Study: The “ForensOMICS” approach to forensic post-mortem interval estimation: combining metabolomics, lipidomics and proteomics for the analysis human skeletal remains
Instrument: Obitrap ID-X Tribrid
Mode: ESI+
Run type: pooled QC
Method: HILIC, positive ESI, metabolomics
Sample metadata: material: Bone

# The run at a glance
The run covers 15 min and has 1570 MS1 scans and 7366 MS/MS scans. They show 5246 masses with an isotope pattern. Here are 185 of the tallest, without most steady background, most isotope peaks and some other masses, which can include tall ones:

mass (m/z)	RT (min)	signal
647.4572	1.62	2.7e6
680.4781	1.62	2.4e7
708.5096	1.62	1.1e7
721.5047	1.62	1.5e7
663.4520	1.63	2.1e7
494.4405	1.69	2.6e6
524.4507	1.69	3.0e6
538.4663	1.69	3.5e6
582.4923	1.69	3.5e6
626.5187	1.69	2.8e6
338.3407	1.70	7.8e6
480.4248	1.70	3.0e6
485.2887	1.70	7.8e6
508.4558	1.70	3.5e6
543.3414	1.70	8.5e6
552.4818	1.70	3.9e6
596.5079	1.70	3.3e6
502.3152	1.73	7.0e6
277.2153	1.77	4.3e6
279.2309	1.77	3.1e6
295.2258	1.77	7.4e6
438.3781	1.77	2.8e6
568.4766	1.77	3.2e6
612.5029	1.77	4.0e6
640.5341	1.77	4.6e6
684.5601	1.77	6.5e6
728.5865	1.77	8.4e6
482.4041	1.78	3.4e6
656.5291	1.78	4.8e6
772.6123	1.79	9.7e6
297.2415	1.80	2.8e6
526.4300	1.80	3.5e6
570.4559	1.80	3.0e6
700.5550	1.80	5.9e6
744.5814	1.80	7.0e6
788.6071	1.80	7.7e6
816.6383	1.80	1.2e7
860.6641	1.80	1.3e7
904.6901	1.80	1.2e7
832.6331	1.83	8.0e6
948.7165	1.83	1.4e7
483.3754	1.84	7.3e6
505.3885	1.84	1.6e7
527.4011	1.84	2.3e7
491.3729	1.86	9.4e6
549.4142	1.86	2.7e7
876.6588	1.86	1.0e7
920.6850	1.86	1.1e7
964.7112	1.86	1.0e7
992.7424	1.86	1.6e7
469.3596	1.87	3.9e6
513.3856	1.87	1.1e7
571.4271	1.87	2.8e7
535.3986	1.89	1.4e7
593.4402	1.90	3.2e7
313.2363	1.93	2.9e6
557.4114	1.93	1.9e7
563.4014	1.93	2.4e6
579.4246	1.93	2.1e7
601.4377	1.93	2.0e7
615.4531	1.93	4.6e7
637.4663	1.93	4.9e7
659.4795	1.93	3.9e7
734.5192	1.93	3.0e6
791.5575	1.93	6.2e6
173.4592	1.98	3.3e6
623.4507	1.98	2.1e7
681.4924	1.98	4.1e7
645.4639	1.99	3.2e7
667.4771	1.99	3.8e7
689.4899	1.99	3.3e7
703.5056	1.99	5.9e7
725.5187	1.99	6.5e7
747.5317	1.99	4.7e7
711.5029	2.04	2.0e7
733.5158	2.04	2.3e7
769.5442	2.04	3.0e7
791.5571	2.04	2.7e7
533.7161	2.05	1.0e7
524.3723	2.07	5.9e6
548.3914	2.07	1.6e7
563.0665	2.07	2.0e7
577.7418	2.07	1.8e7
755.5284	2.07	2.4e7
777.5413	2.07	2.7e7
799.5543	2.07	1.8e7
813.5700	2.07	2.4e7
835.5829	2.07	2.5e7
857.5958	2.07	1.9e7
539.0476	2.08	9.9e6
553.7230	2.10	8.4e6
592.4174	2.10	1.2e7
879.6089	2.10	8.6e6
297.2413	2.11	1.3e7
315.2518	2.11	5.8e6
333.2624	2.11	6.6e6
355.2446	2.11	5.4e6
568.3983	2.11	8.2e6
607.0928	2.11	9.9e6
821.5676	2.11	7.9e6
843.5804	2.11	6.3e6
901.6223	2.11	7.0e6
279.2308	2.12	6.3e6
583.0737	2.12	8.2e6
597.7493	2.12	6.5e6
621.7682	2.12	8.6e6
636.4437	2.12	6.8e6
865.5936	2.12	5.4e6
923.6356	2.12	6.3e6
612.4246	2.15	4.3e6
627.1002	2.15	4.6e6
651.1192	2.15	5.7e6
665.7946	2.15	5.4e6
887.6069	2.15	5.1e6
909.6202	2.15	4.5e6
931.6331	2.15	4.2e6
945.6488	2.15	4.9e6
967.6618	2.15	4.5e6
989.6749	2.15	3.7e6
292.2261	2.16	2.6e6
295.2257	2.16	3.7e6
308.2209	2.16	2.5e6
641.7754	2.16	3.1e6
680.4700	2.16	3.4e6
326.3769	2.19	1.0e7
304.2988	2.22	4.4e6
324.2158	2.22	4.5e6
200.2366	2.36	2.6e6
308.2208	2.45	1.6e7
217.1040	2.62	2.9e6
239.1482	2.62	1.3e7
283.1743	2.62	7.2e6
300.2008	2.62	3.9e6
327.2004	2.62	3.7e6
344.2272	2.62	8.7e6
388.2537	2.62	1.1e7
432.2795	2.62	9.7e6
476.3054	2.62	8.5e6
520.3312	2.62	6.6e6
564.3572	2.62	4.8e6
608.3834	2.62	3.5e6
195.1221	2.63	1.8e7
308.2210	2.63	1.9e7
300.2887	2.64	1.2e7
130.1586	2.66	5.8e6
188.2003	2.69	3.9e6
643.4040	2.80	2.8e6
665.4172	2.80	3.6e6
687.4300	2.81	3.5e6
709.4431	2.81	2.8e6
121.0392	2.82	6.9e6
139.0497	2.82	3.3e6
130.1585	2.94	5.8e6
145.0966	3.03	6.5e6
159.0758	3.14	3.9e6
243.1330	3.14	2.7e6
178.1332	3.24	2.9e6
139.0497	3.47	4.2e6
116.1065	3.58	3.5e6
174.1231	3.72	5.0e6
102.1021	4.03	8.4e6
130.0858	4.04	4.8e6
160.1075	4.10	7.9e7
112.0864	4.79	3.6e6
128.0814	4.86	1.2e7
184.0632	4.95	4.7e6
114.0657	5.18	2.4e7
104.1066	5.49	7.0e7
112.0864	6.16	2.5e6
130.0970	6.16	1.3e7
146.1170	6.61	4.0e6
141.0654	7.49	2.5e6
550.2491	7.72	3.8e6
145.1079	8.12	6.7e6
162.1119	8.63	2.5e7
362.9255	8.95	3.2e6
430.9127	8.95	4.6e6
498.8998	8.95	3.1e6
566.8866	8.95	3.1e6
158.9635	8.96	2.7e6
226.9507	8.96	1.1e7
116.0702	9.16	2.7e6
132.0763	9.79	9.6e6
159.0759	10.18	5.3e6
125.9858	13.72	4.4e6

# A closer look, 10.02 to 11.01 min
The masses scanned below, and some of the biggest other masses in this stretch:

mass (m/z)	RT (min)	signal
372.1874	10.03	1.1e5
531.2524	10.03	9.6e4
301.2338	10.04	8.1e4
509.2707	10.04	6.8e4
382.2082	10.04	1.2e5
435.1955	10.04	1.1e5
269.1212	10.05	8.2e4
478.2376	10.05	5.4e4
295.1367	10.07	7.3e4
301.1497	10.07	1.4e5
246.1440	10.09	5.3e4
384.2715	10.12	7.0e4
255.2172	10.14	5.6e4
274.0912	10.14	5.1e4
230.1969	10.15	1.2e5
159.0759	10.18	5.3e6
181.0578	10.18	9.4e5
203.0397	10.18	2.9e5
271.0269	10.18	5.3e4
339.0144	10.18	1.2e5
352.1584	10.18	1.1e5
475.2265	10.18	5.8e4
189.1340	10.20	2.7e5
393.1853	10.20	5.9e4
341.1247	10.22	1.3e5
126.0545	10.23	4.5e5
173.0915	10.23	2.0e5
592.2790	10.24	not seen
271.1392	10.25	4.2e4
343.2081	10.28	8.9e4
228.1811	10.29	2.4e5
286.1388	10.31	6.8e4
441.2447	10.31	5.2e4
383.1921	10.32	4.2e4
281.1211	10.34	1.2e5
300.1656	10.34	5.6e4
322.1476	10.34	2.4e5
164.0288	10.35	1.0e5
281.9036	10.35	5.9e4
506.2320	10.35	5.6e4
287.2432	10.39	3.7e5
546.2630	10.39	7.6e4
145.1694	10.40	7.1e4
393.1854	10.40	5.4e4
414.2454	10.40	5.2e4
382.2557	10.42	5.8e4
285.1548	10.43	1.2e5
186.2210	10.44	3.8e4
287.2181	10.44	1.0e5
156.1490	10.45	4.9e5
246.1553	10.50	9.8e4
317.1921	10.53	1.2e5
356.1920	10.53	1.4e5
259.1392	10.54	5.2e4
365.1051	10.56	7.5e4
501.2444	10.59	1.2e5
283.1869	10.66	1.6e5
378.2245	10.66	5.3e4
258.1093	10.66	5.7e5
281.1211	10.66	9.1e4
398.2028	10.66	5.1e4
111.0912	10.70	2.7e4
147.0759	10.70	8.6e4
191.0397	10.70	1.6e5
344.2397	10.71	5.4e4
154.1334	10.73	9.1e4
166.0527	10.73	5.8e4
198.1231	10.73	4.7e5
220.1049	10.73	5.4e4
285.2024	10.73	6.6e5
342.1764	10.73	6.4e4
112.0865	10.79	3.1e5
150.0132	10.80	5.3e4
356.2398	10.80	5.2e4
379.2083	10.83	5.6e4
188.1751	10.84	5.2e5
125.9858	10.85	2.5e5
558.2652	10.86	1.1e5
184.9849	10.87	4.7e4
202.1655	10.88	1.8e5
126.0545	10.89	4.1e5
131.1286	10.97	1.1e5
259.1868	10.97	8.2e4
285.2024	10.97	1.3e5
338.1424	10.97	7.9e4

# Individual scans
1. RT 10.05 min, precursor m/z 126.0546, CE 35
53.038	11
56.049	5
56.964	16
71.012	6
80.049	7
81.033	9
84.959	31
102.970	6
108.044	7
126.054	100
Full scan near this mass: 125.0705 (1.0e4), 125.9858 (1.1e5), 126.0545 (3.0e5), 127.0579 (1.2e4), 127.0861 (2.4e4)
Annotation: Likely formula C6H7NO2 ([M+H]+, ion C6H8NO2+).

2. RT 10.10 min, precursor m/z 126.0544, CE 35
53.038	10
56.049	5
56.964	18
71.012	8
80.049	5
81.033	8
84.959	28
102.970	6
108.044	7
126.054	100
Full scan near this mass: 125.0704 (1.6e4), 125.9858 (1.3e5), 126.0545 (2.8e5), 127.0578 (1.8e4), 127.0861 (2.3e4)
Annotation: Likely formula C6H7NO2 ([M+H]+, ion C6H8NO2+). Estimated probability 0.80.
Peaks: 53.038: C4H5+ (C2H3NO2 lost); 56.049: C3H6N+ (C3H2O2 lost); 71.012: C3H3O2+ (C3H5N lost); 80.049: C5H6N+ (CH2O2 lost); 81.033: C5H5O+ (CH3NO lost); 108.044: C6H6NO+ (H2O lost); 126.054: C6H8NO2+ (precursor)
Possible structures for C6H7NO2 [M+H]+ (probability): 9% 7-methyl-4H-1,4-oxazepin-5-one, CC1=CC(=O)NC=CO1; 6% 2-methyl-4H-1,4-oxazepin-5-one, CC1=CNC(=O)C=CO1; 4% Cc1occc(=O)c1N (in silico); 3% 2-methyl-1,4-oxazepin-6-ol, CC1=CN=CC(O)=CO1; 3% Cc1c(N)occc1=O (in silico); 75% not listed

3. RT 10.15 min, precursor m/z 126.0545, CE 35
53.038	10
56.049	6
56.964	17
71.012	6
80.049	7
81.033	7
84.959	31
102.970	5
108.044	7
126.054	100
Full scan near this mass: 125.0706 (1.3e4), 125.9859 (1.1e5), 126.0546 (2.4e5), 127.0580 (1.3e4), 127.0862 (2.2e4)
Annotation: Likely formula C6H7NO2 ([M+H]+, ion C6H8NO2+).

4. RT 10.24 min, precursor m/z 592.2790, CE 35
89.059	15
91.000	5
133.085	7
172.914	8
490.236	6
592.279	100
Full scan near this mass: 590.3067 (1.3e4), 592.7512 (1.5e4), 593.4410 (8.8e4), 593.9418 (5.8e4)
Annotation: Ion formula probably C36H38N3O5+. Estimated probability 0.54.
Peaks: 490.236: C33H32NO3+ (C3H6N2O2 lost); 592.279: C36H38N3O5+ (precursor)

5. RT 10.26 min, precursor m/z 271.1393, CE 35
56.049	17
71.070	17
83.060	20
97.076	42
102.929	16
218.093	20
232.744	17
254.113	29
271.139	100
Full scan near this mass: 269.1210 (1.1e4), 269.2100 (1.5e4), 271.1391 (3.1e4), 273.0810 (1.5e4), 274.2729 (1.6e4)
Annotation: Ion formula probably C11H19N4O4+. Estimated probability 0.72.
Peaks: 56.049: C3H6N+; 83.060: C4H7N2+ (C7H12N2O4 lost); 97.076: C5H9N2+ (C6H10N2O4 lost); 254.113: C11H16N3O4+ (NH3 lost); 271.139: C11H19N4O4+ (precursor)

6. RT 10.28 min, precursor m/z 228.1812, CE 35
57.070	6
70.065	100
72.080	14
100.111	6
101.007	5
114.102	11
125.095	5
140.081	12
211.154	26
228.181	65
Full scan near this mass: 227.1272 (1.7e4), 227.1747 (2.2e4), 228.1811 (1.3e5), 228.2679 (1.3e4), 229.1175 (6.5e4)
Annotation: Likely formula C10H21N5O ([M+H]+, ion C10H22N5O+). Estimated probability 0.96. Class: Carboxylic acids and derivatives.
Peaks: 57.070: C4H9+ (C6H13N5O lost); 70.065: C4H8N+ (C6H14N4O lost); 72.080: C4H10N+ (C6H12N4O lost); 100.111: C6H14N+ (C4H8N4O lost); 114.102: C5H12N3+ (C5H10N2O lost); 140.081: C6H10N3O+ (C4H12N2 lost); 211.154: C10H19N4O+ (NH3 lost); 228.181: C10H22N5O+ (precursor)
Possible structures for C10H21N5O [M+H]+ (probability): 16% N=C(N)NCCCCNC(=O)C1CCCN1 (in silico); 84% not listed

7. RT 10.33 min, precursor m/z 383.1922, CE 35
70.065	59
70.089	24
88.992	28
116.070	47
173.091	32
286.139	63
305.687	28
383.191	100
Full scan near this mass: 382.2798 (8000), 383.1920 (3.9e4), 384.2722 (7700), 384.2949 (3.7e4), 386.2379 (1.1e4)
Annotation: Likely formula C17H26N4O6 ([M+H]+, ion C17H27N4O6+). Estimated probability 0.91.
Peaks: 70.065: C4H8N+; 116.070: C5H10NO2+; 173.091: C7H13N2O3+; 286.139: C12H20N3O5+ (C5H7NO lost); 383.191: C17H27N4O6+ (precursor)
Possible structures for C17H26N4O6 [M+H]+ (probability): 20% O=C(O)C1CCCN1C(=O)CNC(=O)C1CC(O)CN1C(=O)C1CCCN1 (in silico); 80% not listed

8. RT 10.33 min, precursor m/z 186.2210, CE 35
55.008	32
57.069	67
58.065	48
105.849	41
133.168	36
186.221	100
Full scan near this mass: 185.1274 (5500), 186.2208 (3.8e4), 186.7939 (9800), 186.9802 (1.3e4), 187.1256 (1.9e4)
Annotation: Composition C12H28N+; not identified further. Estimated probability 1.00. Class: Organonitrogen compounds.
Peaks: 57.069: C4H9+ (C8H19N lost); 58.065: C3H8N+ (C9H20 lost); 186.221: C12H28N+ (precursor)

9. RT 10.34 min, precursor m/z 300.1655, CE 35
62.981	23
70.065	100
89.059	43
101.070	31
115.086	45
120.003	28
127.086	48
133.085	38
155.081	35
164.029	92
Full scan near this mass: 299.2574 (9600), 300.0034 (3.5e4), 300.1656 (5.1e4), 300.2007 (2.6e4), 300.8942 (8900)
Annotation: Likely formula C12H21N5O4 ([M+H]+, ion C12H22N5O4+). Estimated probability 0.95.
Peaks: 70.065: C4H8N+; 89.059: C4H9O2+; 101.070: C4H9N2O+ (C8H13N3O3 lost); 115.086: C5H11N2O+ (C7H11N3O3 lost); 127.086: C6H11N2O+ (C6H11N3O3 lost); 133.085: C6H13O3+ (C6H9N5O lost); 155.081: C7H11N2O2+ (C5H11N3O2 lost)
Possible structures for C12H21N5O4 [M+H]+ (probability): 14% NC(=O)CCC(N)C(=O)NCC(=O)N1CCCC1C(N)=O (in silico); 3% NCC(=O)NC(CCC(N)=O)C(=O)N1CCCC1C(N)=O (in silico); 83% not listed

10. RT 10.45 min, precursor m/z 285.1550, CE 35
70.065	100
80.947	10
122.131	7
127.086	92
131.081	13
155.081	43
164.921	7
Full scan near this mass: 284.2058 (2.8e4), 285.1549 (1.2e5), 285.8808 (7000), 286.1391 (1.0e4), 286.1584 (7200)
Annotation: Likely formula C12H20N4O4 ([M+H]+, ion C12H21N4O4+). Estimated probability 1.00. Class: Carboxylic acids and derivatives.
Peaks: 70.065: C4H8N+; 127.086: C6H11N2O+ (C6H10N2O3 lost); 131.081: C5H11N2O2+ (C7H10N2O2 lost); 155.081: C7H11N2O2+ (C5H10N2O2 lost)
Possible structures for C12H20N4O4 [M+H]+ (probability): 14% NCC(=O)N1CCCC1C(=O)N1CC(O)CC1C(N)=O (in silico); 86% not listed

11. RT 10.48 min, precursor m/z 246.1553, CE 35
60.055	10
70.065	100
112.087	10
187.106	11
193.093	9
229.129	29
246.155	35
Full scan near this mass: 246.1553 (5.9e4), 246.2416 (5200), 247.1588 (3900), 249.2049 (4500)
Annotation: Likely formula C9H19N5O3 ([M+H]+, ion C9H20N5O3+). Estimated probability 0.99. Class: Carboxylic acids and derivatives.
Peaks: 70.065: C4H8N+ (C5H12N4O3 lost); 112.087: C5H10N3+ (C4H10N2O3 lost); 187.106: C8H15N2O3+ (CH5N3 lost); 229.129: C9H17N4O3+ (NH3 lost); 246.155: C9H20N5O3+ (precursor)
Possible structures for C9H19N5O3 [M+H]+ (probability): 10% Arginylalanine, CC(NC(=O)C(N)CCCNC(=N)N)C(=O)O; 90% not listed

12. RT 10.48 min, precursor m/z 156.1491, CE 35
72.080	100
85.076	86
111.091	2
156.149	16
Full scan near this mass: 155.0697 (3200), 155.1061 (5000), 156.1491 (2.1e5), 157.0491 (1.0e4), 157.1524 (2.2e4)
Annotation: Likely formula C8H17N3 ([M+H]+, ion C8H18N3+). Estimated probability 0.78.
Peaks: 72.080: C4H10N+ (C4H8N2 lost); 85.076: C4H9N2+ (C4H9N lost); 156.149: C8H18N3+ (precursor)

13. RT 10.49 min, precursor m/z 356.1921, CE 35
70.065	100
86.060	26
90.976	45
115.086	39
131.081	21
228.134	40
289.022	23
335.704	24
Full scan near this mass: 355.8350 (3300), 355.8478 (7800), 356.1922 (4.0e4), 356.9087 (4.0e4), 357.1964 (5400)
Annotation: Likely formula C15H25N5O5 ([M+H]+, ion C15H26N5O5+). Estimated probability 0.94. Class: Polypeptides.
Peaks: 70.065: C4H8N+; 86.060: C4H8NO+; 115.086: C5H11N2O+; 131.081: C5H11N2O2+; 228.134: C10H18N3O3+ (C5H8N2O2 lost)

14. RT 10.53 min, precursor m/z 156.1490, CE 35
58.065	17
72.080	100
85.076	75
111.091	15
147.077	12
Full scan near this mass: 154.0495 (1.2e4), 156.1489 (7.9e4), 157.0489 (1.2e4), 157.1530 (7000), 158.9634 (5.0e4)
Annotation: Likely formula C8H17N3 ([M+H]+, ion C8H18N3+). Estimated probability 0.94.
Peaks: 58.065: C3H8N+ (C5H10N2 lost); 72.080: C4H10N+ (C4H8N2 lost); 85.076: C4H9N2+ (C4H9N lost); 111.091: C6H11N2+ (C2H7N lost)

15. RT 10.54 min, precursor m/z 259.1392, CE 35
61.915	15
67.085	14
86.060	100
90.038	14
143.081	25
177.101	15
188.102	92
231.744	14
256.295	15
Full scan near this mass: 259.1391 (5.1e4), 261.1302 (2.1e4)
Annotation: Likely formula C10H18N4O4 ([M+H]+, ion C10H19N4O4+). Estimated probability 0.95. Class: Carboxylic acids and derivatives.
Peaks: 86.060: C4H8NO+ (C6H11N3O3 lost); 143.081: C6H11N2O2+ (C4H8N2O2 lost); 188.102: C7H14N3O3+ (C3H5NO lost)
Possible structures for C10H18N4O4 [M+H]+ (probability): 23% CC(N)C(=O)N1CC(O)CC1C(=O)NCC(N)=O (in silico); 77% not listed

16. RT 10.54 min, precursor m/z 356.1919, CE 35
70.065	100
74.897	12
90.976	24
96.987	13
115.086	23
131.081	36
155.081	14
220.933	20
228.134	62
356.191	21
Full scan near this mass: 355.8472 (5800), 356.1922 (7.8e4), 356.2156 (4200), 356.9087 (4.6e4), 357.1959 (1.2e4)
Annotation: Likely formula C15H25N5O5 ([M+H]+, ion C15H26N5O5+). Estimated probability 0.94. Class: Polypeptides.
Peaks: 70.065: C4H8N+; 115.086: C5H11N2O+; 131.081: C5H11N2O2+; 155.081: C7H11N2O2+; 228.134: C10H18N3O3+ (C5H8N2O2 lost); 356.191: C15H26N5O5+ (precursor)

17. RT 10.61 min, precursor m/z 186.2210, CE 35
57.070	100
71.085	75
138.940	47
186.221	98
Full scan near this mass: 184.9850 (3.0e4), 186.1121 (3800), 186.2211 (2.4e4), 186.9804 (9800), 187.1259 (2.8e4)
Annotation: Composition C12H28N+; not identified further. Estimated probability 1.00. Class: Organonitrogen compounds.
Peaks: 57.070: C4H9+ (C8H19N lost); 71.085: C5H11+ (C7H17N lost); 186.221: C12H28N+ (precursor)

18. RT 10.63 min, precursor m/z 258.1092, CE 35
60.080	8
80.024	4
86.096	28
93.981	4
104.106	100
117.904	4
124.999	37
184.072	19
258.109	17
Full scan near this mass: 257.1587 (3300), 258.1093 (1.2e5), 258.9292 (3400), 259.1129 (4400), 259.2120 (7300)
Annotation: [M+H]+, C8H20NO6P, C[N+](C)(C)CCOP(=O)([O-])OCC(O)CO, Glycero-3-phosphocholine [level 2] No standard was run, so an isomer is possible. Compound class: Lipids and lipid-like molecules / Glycerophospholipids.
Peaks: 60.080: C3H10N+ (C5H11O6P lost); 86.096: C5H12N+ (C3H9O6P lost); 104.106: C5H14NO+ (C3H7O5P lost); 124.999: C2H6O4P+ (C6H15NO2 lost); 184.072: C5H15NO4P+ (C3H6O2 lost); 258.109: C8H21NO6P+ (precursor)

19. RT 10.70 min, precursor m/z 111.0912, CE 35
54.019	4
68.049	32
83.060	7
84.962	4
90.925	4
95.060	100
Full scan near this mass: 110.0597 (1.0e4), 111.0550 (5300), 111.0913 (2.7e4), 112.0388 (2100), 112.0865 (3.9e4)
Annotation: Composition C6H11N2+; not identified further. Estimated probability 1.00.
Peaks: 68.049: C4H6N+ (C2H5N lost); 83.060: C4H7N2+ (C2H4 lost); 95.060: C5H7N2+ (CH4 lost)

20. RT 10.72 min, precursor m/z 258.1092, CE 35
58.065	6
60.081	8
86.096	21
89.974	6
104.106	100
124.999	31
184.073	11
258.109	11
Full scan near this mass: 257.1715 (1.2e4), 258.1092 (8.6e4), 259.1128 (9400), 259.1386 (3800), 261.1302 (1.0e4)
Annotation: C8H21NO6P, seen as [M]+. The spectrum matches Glycero-3-phosphocholine, C[N+](C)(C)CCOP(=O)(O)OCC(O)CO (MSI level 2). Stereochemistry is not determined. (Lipids and lipid-like molecules / Glycerophospholipids).
Peaks: 60.081: C3H10N+ (C5H11O6P lost); 86.096: C5H12N+ (C3H9O6P lost); 104.106: C5H14NO+ (C3H7O5P lost); 124.999: C2H6O4P+ (C6H15NO2 lost); 184.073: C5H15NO4P+ (C3H6O2 lost); 258.109: C8H21NO6P+ (precursor)

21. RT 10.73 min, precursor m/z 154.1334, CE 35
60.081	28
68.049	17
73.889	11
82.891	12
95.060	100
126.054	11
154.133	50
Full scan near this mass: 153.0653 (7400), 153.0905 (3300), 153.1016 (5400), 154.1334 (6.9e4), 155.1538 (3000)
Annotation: Composition C8H16N3+; not identified further. Possibly formed in the source. Estimated probability 1.00.
Peaks: 60.081: C3H10N+ (C5H6N2 lost); 68.049: C4H6N+ (C4H10N2 lost); 95.060: C5H7N2+ (C3H9N lost); 154.133: C8H16N3+ (precursor)

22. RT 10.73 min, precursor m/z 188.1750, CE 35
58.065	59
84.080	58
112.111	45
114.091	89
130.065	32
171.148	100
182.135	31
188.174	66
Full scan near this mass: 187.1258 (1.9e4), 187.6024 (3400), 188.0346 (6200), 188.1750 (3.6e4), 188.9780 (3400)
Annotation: Formula C9H21N3O, ion [M+H]+. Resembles N8-Acetylspermidine (CC(O)=NCCCCNCCCN) but not peak for peak; possibly an isomer. Belongs to Carboximidic acids and derivatives.
Peaks: 58.065: C3H8N+ (C6H14N2O lost); 84.080: C5H10N+ (C4H12N2O lost); 112.111: C7H14N+ (C2H8N2O lost); 114.091: C6H12NO+ (C3H10N2 lost); 171.148: C9H19N2O+ (NH3 lost); 188.174: C9H22N3O+ (precursor)

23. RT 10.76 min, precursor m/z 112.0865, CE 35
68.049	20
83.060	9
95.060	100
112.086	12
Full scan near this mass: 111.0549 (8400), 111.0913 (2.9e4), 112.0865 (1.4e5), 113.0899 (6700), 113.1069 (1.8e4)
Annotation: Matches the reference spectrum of Histamine. Formula C5H9N3, ion [M+H]+, structure NCCc1c[nH]cn1. Class: Organonitrogen compounds.
Peaks: 68.049: C4H6N+ (CH4N2 lost); 83.060: C4H7N2+ (CH3N lost); 95.060: C5H7N2+ (NH3 lost); 112.086: C5H10N3+ (precursor)

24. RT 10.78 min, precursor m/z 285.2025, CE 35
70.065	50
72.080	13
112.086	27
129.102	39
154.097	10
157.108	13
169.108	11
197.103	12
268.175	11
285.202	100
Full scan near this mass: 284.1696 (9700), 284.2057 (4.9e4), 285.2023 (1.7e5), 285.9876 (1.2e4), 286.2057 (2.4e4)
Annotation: Likely formula C12H24N6O2 ([M+H]+, ion C12H25N6O2+). Estimated probability 0.98. Class: Carboxylic acids and derivatives.
Peaks: 70.065: C4H8N+; 72.080: C4H10N+; 112.086: C5H10N3+ (C7H15N3O2 lost); 129.102: C6H13N2O+ (C6H12N4O lost); 154.097: C7H12N3O+ (C5H13N3O lost); 157.108: C6H13N4O+ (C6H12N2O lost); 169.108: C7H13N4O+ (C5H12N2O lost); 197.103: C8H13N4O2+ (C4H12N2 lost); 268.175: C12H22N5O2+ (NH3 lost); 285.202: C12H25N6O2+ (precursor)
Possible structures for C12H24N6O2 [M+H]+ (probability): 22% NC(N)=NCCCC(N)C(=O)NCC(=O)N1CCCC1 (in silico); 78% not listed

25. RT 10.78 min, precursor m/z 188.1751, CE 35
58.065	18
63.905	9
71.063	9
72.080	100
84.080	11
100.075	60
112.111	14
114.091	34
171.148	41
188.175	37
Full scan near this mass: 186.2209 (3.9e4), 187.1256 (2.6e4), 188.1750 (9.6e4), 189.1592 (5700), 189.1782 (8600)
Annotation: Neutral formula C9H21N3O ([M+H]+); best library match N1-Acetylspermidine, SMILES CC(=O)NCCCNCCCCN. Class: Organic acids and derivatives / Carboximidic acids and derivatives.
Peaks: 58.065: C3H8N+ (C6H14N2O lost); 72.080: C4H10N+ (piece *CCCCN); 84.080: C5H10N+ (C4H12N2O lost); 100.075: C5H10NO+ (piece *CCCNC(C)=O); 112.111: C7H14N+ (C2H8N2O lost); 114.091: C6H12NO+ (C3H10N2 lost); 171.148: C9H19N2O+ (NH3 lost); 188.175: C9H22N3O+ (precursor)

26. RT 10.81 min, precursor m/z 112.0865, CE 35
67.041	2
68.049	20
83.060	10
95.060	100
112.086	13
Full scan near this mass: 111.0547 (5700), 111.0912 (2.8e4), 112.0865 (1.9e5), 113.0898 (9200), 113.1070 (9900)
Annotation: C5H9N3, seen as [M+H]+; assigned to Histamine, NCCc1c[nH]cn1. Estimated probability 0.97. Class: Organonitrogen compounds.
Peaks: 68.049: C4H6N+ (CH4N2 lost); 83.060: C4H7N2+ (CH3N lost); 95.060: C5H7N2+ (NH3 lost); 112.086: C5H10N3+ (precursor)
Possible structures for C5H9N3 [M+H]+ (probability): 97% Histamine, NCCc1c[nH]cn1; 3% not listed

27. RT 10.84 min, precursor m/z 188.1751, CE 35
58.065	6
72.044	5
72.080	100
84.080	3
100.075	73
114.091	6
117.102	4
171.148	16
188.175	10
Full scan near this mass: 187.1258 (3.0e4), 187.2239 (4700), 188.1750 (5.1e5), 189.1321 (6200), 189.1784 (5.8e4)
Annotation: N1-Acetylspermidine, C9H21N3O, [M+H]+, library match (level 2). SMILES CC(=O)NCCCNCCCCN Regioisomers cannot be ruled out by MS2. Belongs to Organic acids and derivatives / Carboximidic acids and derivatives.
Peaks: 58.065: C3H8N+ (C6H14N2O lost); 72.044: C3H6NO+ (C6H16N2 lost); 72.080: C4H10N+ (piece *CCCCN); 84.080: C5H10N+ (C4H12N2O lost); 100.075: C5H10NO+ (piece *CCCNC(C)=O); 114.091: C6H12NO+ (C3H10N2 lost); 117.102: C5H13N2O+ (piece *NCCCNC(C)=O); 171.148: C9H19N2O+ (NH3 lost); 188.175: C9H22N3O+ (precursor)

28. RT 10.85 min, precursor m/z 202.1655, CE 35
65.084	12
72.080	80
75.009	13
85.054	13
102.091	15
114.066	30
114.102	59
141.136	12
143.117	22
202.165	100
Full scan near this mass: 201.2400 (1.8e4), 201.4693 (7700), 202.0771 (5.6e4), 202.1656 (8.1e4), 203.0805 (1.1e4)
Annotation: Likely formula C8H19N5O ([M+H]+, ion C8H20N5O+). Estimated probability 0.94. Class: Carboxylic acids and derivatives.
Peaks: 72.080: C4H10N+ (C4H10N4O lost); 102.091: C5H12NO+ (C3H8N4 lost); 114.066: C4H8N3O+ (C4H12N2 lost); 114.102: C5H12N3+ (C3H8N2O lost); 143.117: C7H15N2O+ (CH5N3 lost); 202.165: C8H20N5O+ (precursor)
Possible structures for C8H19N5O [M+H]+ (probability): 6% N=C(N)NCCCCNC(=O)CCN (in silico); 4% 2-amino-N-[4-(diaminomethylideneamino)butyl]propanamide, CC(N)C(=O)NCCCCN=C(N)N (in silico); 4% CNCC(=O)NCCCCNC(=N)N (in silico); 86% not listed

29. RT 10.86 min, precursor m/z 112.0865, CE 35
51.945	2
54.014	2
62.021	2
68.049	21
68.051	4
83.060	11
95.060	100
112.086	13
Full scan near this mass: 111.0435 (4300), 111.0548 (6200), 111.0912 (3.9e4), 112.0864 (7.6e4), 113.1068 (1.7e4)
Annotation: Composition C5H10N3+; not identified further. Estimated probability 1.00. Class: Organonitrogen compounds.
Peaks: 68.049: C4H6N+ (CH4N2 lost); 83.060: C4H7N2+ (CH3N lost); 95.060: C5H7N2+ (NH3 lost); 112.086: C5H10N3+ (precursor)

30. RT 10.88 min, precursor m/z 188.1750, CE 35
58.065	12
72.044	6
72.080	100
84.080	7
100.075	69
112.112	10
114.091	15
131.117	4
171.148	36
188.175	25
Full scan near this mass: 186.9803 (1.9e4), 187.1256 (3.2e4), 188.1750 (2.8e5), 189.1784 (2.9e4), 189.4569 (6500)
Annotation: [M+H]+, C9H21N3O, CC(=O)NCCCNCCCCN, N1-Acetylspermidine [level 2]. Compound class: Organic acids and derivatives / Carboximidic acids and derivatives.
Peaks: 58.065: C3H8N+ (C6H14N2O lost); 72.044: C3H6NO+ (C6H16N2 lost); 72.080: C4H10N+ (piece *CCCCN); 84.080: C5H10N+ (C4H12N2O lost); 100.075: C5H10NO+ (piece *CCCNC(C)=O); 112.112: C7H14N+ (C2H8N2O lost); 114.091: C6H12NO+ (C3H10N2 lost); 131.117: C6H15N2O+ (piece *CNCCCNC(C)=O); 171.148: C9H19N2O+ (NH3 lost); 188.175: C9H22N3O+ (precursor)

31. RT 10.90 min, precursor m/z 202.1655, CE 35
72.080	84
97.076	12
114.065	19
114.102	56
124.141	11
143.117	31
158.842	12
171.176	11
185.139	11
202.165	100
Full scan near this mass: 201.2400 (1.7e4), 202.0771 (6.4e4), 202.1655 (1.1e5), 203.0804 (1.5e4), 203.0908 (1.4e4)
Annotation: Likely formula C8H19N5O ([M+H]+, ion C8H20N5O+). Estimated probability 0.94. Class: Carboxylic acids and derivatives.
Peaks: 72.080: C4H10N+ (C4H10N4O lost); 97.076: C5H9N2+ (C3H11N3O lost); 114.065: C4H8N3O+ (C4H12N2 lost); 114.102: C5H12N3+ (C3H8N2O lost); 143.117: C7H15N2O+ (CH5N3 lost); 185.139: C8H17N4O+ (NH3 lost); 202.165: C8H20N5O+ (precursor)
Possible structures for C8H19N5O [M+H]+ (probability): 6% N=C(N)NCCCCNC(=O)CCN (in silico); 4% 2-amino-N-[4-(diaminomethylideneamino)butyl]propanamide, CC(N)C(=O)NCCCCN=C(N)N (in silico); 4% CNCC(=O)NCCCCNC(=N)N (in silico); 86% not listed

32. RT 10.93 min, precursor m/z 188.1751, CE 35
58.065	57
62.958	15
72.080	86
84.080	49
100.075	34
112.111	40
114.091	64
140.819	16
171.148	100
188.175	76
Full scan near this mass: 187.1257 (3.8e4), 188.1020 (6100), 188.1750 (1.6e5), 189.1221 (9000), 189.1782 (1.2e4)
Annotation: Level 2: N8-Acetylspermidine | C9H21N3O | [M+H]+ | CC(O)=NCCCCNCCCN A positional isomer or stereoisomer could give the same spectrum. (Organic acids and derivatives > Carboximidic acids and derivatives).
Peaks: 58.065: C3H8N+ (C6H14N2O lost); 72.080: C4H10N+ (C5H12N2O lost); 84.080: C5H10N+ (C4H12N2O lost); 100.075: C5H10NO+ (piece *CCCN=C(C)O); 112.111: C7H14N+ (C2H8N2O lost); 114.091: C6H12NO+ (piece *CCCCN=C(C)O); 171.148: C9H19N2O+ (NH3 lost); 188.175: C9H22N3O+ (precursor)

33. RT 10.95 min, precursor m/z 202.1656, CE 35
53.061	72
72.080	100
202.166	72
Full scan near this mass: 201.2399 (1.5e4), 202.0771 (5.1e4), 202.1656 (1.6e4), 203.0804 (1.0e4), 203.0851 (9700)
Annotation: Likely formula C8H19N5O ([M+H]+, ion C8H20N5O+). Estimated probability 0.90. Class: Carboxylic acids and derivatives. This scan alone may not settle the call. The spectrum may be mixed.
Peaks: 72.080: C4H10N+ (C4H10N4O lost); 202.166: C8H20N5O+ (precursor)
Possible structures for C8H19N5O [M+H]+ (probability): 5% N=C(N)NCCCCNC(=O)CCN (in silico); 4% 2-amino-N-[4-(diaminomethylideneamino)butyl]propanamide, CC(N)C(=O)NCCCCN=C(N)N (in silico); 3% CNCC(=O)NCCCCNC(=N)N (in silico); 88% not listed

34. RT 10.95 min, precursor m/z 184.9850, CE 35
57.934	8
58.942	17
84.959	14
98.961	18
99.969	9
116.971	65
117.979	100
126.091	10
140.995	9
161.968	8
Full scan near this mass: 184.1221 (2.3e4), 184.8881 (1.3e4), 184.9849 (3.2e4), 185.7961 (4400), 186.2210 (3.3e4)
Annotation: Likely inorganic or metal-containing ion. Estimated probability 0.80.

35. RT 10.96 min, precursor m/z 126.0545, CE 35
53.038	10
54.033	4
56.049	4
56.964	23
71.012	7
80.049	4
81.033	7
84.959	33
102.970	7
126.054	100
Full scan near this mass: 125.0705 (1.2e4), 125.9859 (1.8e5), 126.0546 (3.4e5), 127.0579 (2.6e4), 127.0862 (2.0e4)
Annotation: Likely formula C6H7NO2 ([M+H]+, ion C6H8NO2+).

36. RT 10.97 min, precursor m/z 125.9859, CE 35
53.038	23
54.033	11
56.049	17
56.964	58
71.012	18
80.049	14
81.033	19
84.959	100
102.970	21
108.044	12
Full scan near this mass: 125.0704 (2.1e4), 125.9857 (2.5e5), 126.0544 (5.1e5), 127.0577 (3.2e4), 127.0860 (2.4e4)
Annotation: Reads as calcium adduct ion (CaC3H4NO2+). Estimated probability 0.65. The spectrum may be mixed.

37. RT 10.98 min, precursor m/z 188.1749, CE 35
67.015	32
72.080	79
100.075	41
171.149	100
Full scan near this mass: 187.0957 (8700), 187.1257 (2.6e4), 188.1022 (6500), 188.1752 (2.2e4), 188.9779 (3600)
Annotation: Tentatively N1-Acetylspermidine, CC(=O)NCCCNCCCCN or a related isomer (C9H21N3O, [M+H]+). Estimated probability 0.52.
Peaks: 72.080: C4H10N+ (C5H12N2O lost); 100.075: C5H10NO+ (C4H12N2 lost); 171.149: C9H19N2O+ (NH3 lost)
Possible structures for C9H21N3O [M+H]+ (probability): 48% N1-Acetylspermidine, CC(=O)NCCCNCCCCN; 5% N-(4-aminobutyl)-2-(propylamino)acetamide, CCCNCC(=O)NCCCCN; 47% not listed

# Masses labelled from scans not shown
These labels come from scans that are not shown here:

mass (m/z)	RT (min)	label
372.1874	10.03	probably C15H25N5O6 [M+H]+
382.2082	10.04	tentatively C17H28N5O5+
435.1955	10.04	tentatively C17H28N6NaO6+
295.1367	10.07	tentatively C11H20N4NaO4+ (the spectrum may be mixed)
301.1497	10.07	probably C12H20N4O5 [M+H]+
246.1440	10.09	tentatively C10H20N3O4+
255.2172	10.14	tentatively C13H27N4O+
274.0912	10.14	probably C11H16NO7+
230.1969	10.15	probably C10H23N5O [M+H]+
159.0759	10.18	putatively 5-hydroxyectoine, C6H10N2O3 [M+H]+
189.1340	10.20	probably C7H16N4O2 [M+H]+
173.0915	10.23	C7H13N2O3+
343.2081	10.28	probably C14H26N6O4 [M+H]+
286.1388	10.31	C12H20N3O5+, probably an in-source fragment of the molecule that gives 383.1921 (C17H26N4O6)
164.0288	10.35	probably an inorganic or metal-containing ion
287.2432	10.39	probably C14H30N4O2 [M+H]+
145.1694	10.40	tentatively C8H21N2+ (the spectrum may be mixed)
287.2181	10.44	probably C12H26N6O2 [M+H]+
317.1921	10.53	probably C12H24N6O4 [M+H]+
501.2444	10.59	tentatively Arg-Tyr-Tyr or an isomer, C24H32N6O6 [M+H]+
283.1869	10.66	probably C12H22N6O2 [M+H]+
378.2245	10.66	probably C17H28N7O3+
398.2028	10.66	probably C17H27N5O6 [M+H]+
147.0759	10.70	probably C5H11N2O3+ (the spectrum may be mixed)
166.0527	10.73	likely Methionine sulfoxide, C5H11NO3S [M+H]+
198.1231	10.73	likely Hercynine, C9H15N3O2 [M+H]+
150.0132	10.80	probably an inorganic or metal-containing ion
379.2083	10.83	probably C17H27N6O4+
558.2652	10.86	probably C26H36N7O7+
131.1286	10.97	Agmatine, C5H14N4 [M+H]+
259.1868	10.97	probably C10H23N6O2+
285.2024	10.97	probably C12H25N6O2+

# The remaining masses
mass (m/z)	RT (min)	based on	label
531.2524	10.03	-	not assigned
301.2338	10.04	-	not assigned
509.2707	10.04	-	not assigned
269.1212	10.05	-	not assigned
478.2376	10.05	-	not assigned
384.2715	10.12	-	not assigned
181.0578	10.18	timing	probably [M+Na]+ of the molecule that gives 159.0759 (putatively 5-hydroxyectoine)
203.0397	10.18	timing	probably [M+2Na-H]+ of the molecule that gives 159.0759 (putatively 5-hydroxyectoine)
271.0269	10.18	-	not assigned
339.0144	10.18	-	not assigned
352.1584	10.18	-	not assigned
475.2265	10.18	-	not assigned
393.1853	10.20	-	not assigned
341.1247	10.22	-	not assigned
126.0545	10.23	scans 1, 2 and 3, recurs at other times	probably C6H7NO2 [M+H]+ (perhaps background, or a peak's tail)
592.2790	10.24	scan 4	tentatively C36H38N3O5+ (not in the survey scan, so doubtful)
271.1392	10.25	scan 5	tentatively C11H19N4O4+
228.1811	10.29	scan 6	probably C10H21N5O [M+H]+
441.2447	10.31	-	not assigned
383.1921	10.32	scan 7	probably C17H26N4O6 [M+H]+
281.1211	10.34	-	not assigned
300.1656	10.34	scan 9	probably C12H21N5O4 [M+H]+
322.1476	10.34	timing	probably [M+Na]+ of the molecule that gives 300.1656 (C12H21N5O4)
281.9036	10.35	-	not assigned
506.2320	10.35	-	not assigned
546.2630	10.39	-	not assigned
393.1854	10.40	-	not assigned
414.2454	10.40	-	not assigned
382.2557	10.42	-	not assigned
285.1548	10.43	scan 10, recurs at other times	probably C12H20N4O4 [M+H]+ (perhaps background, or a peak's tail)
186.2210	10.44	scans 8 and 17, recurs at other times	C12H28N+ (perhaps background, or a peak's tail)
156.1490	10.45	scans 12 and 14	probably C8H17N3 [M+H]+
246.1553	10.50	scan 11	probably C9H19N5O3 [M+H]+
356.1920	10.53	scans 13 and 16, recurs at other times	probably C15H25N5O5 [M+H]+ (perhaps background, or a peak's tail)
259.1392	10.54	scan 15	probably C10H18N4O4 [M+H]+
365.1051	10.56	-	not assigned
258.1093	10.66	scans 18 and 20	putatively Glycero-3-phosphocholine, C8H20NO6P [M+H]+
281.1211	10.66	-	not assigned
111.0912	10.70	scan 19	C6H11N2+
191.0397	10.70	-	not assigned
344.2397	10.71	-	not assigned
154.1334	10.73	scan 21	C8H16N3+
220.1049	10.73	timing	probably [M+Na]+ of the molecule that gives 198.1231 (likely Hercynine)
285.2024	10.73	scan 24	probably C12H24N6O2 [M+H]+
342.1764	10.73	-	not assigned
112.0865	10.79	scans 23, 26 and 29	putatively Histamine, C5H9N3 [M+H]+
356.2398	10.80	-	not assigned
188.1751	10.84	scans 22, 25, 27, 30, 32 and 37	putatively N1-Acetylspermidine, C9H21N3O [M+H]+
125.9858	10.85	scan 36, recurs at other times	probably a calcium adduct ion (perhaps background, or a peak's tail)
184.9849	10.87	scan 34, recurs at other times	probably an inorganic or metal-containing ion (perhaps background, or a peak's tail)
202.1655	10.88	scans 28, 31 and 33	probably C8H19N5O [M+H]+
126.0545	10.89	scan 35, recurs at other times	probably C6H7NO2 [M+H]+ (perhaps background, or a peak's tail)
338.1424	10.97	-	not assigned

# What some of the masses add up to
- At 10.18 min, 3 masses probably come from one molecule, putatively 5-hydroxyectoine (C6H10N2O3): 159.0759 [M+H]+, 181.0578 [M+Na]+ and 203.0397 [M+2Na-H]+.
- At 10.32 min, 2 masses probably come from one molecule, C17H26N4O6: 383.1921 [M+H]+ and 286.1388 fragment.
- At 10.34 min, 2 masses probably come from one molecule, C12H21N5O4: 300.1656 [M+H]+ and 322.1476 [M+Na]+.
- At 10.73 min, 2 masses probably come from one molecule, likely Hercynine (C9H15N3O2): 198.1231 [M+H]+ and 220.1049 [M+Na]+.